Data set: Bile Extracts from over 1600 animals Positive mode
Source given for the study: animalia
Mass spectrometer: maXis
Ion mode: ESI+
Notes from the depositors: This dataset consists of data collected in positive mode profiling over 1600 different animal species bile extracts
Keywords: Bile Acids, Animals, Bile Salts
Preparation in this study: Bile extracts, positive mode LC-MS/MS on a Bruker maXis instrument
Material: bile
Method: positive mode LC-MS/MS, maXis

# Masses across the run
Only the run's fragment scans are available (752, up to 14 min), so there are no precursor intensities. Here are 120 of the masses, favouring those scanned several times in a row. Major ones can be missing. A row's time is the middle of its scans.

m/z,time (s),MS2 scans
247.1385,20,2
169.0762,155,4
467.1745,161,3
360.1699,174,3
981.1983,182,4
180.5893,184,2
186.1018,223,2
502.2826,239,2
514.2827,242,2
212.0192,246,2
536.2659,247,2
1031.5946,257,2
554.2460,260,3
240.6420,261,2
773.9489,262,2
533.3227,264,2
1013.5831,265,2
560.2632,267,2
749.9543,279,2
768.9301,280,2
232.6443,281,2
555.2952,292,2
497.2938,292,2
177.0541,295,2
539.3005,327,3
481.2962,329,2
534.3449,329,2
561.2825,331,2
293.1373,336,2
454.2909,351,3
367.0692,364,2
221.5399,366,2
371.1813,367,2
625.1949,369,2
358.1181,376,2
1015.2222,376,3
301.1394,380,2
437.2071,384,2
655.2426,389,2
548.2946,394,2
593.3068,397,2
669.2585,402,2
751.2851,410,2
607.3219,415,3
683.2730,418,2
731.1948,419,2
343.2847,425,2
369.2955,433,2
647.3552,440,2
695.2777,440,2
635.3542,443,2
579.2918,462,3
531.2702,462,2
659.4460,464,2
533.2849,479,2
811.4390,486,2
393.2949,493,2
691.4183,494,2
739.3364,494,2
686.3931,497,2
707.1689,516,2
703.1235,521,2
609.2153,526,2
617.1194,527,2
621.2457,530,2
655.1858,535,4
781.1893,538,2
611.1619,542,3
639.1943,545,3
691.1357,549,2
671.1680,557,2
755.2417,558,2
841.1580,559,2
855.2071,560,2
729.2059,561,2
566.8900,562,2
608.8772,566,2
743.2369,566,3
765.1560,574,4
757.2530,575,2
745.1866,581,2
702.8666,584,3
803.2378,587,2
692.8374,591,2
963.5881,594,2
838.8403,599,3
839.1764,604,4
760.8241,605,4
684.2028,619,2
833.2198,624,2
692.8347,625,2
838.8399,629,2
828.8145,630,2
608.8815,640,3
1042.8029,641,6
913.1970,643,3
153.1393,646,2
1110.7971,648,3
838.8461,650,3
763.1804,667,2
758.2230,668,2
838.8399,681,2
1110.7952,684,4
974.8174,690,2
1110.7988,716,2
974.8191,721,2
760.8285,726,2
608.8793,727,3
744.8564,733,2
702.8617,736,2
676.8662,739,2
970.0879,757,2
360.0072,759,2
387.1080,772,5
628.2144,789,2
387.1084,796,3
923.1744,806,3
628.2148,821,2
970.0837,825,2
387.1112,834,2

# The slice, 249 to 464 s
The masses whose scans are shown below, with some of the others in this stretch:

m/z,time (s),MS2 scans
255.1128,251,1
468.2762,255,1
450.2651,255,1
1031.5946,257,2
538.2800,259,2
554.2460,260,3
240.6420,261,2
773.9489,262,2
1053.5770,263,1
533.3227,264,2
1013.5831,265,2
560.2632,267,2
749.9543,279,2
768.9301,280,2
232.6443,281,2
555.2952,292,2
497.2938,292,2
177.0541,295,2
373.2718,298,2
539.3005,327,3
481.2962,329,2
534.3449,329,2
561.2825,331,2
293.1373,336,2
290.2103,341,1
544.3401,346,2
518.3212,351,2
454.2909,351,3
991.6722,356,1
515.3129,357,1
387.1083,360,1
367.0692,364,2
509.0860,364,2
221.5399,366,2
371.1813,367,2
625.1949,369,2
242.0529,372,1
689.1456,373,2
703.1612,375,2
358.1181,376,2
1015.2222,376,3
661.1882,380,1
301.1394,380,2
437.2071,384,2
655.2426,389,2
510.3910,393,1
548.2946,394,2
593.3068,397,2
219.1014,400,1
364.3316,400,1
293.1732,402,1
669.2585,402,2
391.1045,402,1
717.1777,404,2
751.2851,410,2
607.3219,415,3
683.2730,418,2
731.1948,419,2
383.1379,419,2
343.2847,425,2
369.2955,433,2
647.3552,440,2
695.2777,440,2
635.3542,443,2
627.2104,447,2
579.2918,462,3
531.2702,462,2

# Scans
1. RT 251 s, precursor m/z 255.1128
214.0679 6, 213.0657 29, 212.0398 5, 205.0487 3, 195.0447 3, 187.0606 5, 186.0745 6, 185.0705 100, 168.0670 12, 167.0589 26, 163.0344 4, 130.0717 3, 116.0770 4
Likely formula C15H14N2O2 ([M+H]+, ion C15H15N2O2+). Estimated probability 0.97.

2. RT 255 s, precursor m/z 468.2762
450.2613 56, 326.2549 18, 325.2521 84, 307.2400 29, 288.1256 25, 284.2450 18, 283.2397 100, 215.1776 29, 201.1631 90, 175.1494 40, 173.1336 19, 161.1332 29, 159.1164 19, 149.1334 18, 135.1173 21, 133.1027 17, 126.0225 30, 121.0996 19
[M+H-H2O]+ of C25H43NO6S; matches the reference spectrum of CC(CC(=O)NCCS(=O)(=O)O)C1CCC2C3C(O)CC4CC(O)CCC4(C)C3CCC12C.

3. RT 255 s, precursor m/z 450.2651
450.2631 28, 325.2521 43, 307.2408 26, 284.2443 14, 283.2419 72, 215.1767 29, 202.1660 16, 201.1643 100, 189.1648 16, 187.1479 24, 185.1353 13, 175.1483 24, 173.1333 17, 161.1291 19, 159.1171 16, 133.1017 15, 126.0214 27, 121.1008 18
Comes out with scan 2, and together they fit one molecule, C25H43NO6S, as [M+H-H2O]+ there and [M+H-2H2O]+ here. The ion is then C25H40NO4S+.

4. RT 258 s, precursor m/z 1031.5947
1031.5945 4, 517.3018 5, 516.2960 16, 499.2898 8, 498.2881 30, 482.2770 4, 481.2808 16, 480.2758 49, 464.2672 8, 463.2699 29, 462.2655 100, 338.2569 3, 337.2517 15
Ion formula C52H91N2O14S2+; adduct and structure open. Estimated probability 1.00. Likely class: Steroids and steroid derivatives.

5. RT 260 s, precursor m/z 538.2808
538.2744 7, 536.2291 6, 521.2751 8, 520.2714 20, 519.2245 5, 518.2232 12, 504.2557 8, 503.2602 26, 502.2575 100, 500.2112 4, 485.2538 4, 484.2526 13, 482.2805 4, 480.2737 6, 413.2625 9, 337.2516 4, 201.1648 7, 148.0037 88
Ion formula C26H45NNaO7S+; adduct and structure open. Estimated probability 1.00. Likely class: Steroids and steroid derivatives.

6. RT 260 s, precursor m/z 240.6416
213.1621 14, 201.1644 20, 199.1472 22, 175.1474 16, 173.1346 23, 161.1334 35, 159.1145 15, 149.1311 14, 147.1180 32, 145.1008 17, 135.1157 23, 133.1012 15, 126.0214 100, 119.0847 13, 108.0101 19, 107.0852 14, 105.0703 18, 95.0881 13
No formula scored well. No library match.

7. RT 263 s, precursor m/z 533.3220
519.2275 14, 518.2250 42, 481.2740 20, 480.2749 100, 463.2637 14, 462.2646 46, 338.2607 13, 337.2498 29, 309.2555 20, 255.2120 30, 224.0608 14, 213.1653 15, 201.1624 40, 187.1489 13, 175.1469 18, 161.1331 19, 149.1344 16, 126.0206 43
[M+NH4]+ of C26H45NO7S; best candidate, uncertain: CC(CC(O)C(=O)NCCS(=O)(=O)O)C1CCC2C3C(O)CC4CC(O)CCC4(C)C3CCC12C. Estimated probability 0.57. Likely class: Steroids and steroid derivatives.
Structure candidates for C26H45NO7S [M+NH4]+, most likely first:
CC(CC(O)C(=O)NCCS(=O)(=O)O)C1CCC2C3C(O)CC4CC(O)CCC4(C)C3CCC12C, p=0.57
CC(O)(CCC(=O)NCCS(=O)(=O)O)C1CCC2C3C(O)CC4CC(O)CCC4(C)C3CCC21C (in silico), p=0.03
none of these, p=0.40

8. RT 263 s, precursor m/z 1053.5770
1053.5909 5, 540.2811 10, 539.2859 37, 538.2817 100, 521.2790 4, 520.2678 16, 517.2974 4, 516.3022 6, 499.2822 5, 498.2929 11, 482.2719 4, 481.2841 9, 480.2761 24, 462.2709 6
Ion formula C52H90N2NaO14S2+; adduct and structure open. Much of the strong signal is not assigned to this ion.

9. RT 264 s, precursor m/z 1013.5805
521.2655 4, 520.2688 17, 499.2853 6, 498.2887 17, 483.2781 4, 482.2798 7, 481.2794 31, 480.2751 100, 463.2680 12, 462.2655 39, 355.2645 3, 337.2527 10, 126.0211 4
Best ion formula, uncertain: C52H89N2O13S2+. This ion alone may not settle the call. Estimated probability 0.79.

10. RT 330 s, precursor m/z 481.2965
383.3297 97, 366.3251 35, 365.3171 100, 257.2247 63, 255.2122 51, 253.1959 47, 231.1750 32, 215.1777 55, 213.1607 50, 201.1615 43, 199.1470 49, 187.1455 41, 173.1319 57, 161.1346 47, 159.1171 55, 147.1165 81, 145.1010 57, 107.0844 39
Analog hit: CARP toxin | CC(CCCC(CO)COS(=O)(=O)O)C1CCC2C3C(O)CC4CC(O)CCC4(C)C3CC(O)C12C | [M+H-H2O]+ | delta -34.0055 | -H2O2. 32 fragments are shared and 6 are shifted. Ion formula C27H45O5S+. The scaffold is a hypothesis.

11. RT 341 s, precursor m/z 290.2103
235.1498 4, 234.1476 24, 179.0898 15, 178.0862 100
Ion formula C18H28NO2+; adduct and structure open. Estimated probability 0.98.

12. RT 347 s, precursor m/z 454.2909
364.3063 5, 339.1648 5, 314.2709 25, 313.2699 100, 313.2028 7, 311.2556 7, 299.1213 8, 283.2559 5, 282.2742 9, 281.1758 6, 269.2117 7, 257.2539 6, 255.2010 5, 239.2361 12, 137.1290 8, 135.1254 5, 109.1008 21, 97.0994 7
lysophosphatidylethanolamine; LPE 16:0; C21H44NO7P; [M+H]+. Branching and the place of the chain on the backbone are not determined.

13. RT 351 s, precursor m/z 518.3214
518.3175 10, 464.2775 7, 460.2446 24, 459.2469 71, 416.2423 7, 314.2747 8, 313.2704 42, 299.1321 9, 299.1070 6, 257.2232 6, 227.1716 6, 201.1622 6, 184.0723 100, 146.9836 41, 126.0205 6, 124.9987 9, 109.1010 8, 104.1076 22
Ion formula C24H50NNaO7P+; adduct and structure open. Estimated probability 1.00. Likely class: Glycerophospholipids.

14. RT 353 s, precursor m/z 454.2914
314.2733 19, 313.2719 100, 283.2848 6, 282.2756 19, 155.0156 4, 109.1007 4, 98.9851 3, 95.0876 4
Fragments are those of a lysophosphatidylethanolamine. Mass fits LPE 16:0, C21H44NO7P, as [M+H]+. Branching and the place of the chain on the backbone are not determined.

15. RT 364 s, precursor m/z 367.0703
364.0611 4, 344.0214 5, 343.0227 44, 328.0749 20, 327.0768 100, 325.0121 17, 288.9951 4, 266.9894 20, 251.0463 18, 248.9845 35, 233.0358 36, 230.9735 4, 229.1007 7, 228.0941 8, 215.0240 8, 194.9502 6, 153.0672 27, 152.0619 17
Reads as metal adduct ion. Estimated probability 0.56.

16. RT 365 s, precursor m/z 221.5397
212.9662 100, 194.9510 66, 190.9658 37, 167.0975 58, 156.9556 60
Reads as inorganic or metal-containing ion. Estimated probability 0.65.

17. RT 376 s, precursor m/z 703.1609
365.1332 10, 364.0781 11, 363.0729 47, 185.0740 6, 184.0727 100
The ion is best explained as C21H40N2O20PS+.

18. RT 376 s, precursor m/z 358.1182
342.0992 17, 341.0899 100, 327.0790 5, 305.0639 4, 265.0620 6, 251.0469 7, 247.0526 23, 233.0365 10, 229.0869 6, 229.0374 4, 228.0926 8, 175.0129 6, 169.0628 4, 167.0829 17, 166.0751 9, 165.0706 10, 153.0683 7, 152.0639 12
Formula candidates: C16H21N3NaO3S+, score 0.22. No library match.

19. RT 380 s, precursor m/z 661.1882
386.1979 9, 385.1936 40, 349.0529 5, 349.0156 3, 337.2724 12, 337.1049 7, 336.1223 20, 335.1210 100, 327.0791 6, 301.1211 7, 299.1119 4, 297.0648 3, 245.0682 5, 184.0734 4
Formula candidates: C27H37N2O15S+, score 0.28. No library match.

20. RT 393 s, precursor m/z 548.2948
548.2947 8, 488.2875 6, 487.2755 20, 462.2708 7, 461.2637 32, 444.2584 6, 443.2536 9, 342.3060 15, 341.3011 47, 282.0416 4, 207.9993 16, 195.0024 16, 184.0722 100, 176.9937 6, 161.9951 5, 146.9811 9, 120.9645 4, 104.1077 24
Ion formula C24H48NNaO9P+; adduct and structure open. Estimated probability 0.93. Likely class: Glycerophospholipids.

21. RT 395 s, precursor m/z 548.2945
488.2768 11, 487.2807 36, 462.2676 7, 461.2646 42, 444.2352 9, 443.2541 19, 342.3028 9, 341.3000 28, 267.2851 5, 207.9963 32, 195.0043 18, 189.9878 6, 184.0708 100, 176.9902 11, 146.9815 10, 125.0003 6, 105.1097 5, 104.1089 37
Ion formula C24H48NNaO9P+; adduct and structure open. Estimated probability 1.00. Likely class: Glycerophospholipids.

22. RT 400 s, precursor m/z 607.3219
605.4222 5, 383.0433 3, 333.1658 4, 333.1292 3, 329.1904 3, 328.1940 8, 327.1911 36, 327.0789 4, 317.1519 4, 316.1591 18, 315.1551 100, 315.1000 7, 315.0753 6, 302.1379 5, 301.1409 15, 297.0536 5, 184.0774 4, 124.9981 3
Best ion formula, uncertain: C34H48NaO8+. Estimated probability 0.75.

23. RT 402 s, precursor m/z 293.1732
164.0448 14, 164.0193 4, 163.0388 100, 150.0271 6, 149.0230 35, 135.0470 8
Likely formula C17H24O4 ([M+H]+, ion C17H25O4+). Estimated probability 0.99. Likely class: Benzene and substituted derivatives.

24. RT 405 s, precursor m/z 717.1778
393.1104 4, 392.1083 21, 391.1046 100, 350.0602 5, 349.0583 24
Formula candidates: C29H37N2O17S+, score 0.52. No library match.

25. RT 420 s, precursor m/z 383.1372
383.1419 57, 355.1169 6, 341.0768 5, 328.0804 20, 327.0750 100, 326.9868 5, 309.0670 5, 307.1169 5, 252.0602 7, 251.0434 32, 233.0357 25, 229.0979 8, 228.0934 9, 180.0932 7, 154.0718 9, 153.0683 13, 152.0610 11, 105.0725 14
Losses from the precursor: C4H8 to 327.0750. Best ion formula, uncertain: C22H24O4P+. This scan alone may not settle the call.

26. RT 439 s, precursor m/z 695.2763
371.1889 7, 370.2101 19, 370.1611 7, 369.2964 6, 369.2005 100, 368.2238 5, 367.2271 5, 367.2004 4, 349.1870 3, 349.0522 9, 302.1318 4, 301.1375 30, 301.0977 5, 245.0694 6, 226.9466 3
No formula scored well. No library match.

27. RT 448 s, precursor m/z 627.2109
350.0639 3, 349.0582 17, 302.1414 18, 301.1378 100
Formula candidates: C38H31N2O7+, score 0.08. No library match.

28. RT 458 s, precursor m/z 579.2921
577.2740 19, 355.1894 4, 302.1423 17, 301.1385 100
Ion formula C32H44NaO8+; adduct and structure open. Estimated probability 0.91.

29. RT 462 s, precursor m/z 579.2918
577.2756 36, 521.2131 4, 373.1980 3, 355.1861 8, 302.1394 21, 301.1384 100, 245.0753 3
Ion formula C32H44NaO8+; adduct and structure open. Estimated probability 0.91.

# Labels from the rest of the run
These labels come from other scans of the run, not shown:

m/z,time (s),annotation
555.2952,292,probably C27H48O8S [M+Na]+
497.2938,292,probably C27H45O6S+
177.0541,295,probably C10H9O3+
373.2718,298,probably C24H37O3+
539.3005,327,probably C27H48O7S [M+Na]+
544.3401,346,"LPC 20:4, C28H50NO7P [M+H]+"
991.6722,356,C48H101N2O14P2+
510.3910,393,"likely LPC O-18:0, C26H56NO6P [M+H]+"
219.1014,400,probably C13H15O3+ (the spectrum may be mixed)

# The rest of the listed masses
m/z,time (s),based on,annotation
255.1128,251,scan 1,probably C15H14N2O2 [M+H]+
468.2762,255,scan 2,"putatively CC(CC(=O)NCCS(=O)(=O)O)C1CCC2C3C(O)CC4CC(O)CCC4(C)C3CCC12C, C25H43NO6S [M+H-H2O]+"
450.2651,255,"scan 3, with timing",probably [M+H-2H2O]+ of the molecule that gives 468.2762 (C25H43NO6S)
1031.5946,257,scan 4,C52H91N2O14S2+
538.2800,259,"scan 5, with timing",probably [M+Na]+ of the molecule that gives 533.3227 (C26H45NO7S)
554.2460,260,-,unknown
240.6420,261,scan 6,unknown
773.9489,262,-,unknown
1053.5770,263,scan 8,probably C52H90N2NaO14S2+ (the spectrum may be mixed)
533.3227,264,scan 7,"tentatively CC(CC(O)C(=O)NCCS(=O)(=O)O)C1CCC2C3C(O)CC4CC(O)CCC4(C)C3CCC12C, C26H45NO7S [M+NH4]+"
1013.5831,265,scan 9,tentatively C52H89N2O13S2+
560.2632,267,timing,probably [M+2Na-H]+ of the molecule that gives 533.3227 (C26H45NO7S)
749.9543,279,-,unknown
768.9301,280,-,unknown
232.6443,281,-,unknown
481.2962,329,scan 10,C27H45O5S+
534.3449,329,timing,probably [M+NH4]+ of the molecule that gives 539.3005 (C27H48O7S)
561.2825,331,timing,probably [M+2Na-H]+ of the molecule that gives 539.3005 (C27H48O7S)
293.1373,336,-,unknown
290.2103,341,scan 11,C18H28NO2+
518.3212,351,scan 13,C24H50NNaO7P+
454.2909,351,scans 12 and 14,"LPE 16:0, C21H44NO7P [M+H]+"
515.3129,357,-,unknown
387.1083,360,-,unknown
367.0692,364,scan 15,probably a metal adduct ion
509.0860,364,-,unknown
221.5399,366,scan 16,probably an inorganic or metal-containing ion
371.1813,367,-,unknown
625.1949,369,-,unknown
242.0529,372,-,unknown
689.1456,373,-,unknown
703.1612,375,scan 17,C21H40N2O20PS+
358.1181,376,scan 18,unknown
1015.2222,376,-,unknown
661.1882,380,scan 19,unknown
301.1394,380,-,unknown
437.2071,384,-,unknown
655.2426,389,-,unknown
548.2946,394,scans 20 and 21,C24H48NNaO9P+
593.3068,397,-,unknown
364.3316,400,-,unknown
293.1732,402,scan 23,probably C17H24O4 [M+H]+
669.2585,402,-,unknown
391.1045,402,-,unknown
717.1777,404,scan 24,unknown
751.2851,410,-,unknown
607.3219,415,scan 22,tentatively C34H48NaO8+
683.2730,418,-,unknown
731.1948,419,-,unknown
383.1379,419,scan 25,tentatively C22H24O4P+
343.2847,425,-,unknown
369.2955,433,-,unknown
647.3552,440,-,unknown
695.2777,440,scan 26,unknown
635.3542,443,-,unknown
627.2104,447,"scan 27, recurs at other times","unknown (perhaps background, or a peak's tail)"
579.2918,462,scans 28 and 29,C32H44NaO8+
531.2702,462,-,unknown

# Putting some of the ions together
- At 255 s, 2 masses probably come from one molecule, putatively CC(CC(=O)NCCS(=O)(=O)O)C1CCC2C3C(O)CC4CC(O)CCC4(C)C3CCC12C (C25H43NO6S): 468.2762 [M+H-H2O]+ and 450.2651 [M+H-2H2O]+.
- At 264 s, 3 masses probably come from one molecule, tentatively CC(CC(O)C(=O)NCCS(=O)(=O)O)C1CCC2C3C(O)CC4CC(O)CCC4(C)C3CCC12C (C26H45NO7S): 533.3227 [M+NH4]+, 538.2800 [M+Na]+ and 560.2632 [M+2Na-H]+.
- At 327 s, 3 masses probably come from one molecule, C27H48O7S: 539.3005 [M+Na]+, 534.3449 [M+NH4]+ and 561.2825 [M+2Na-H]+.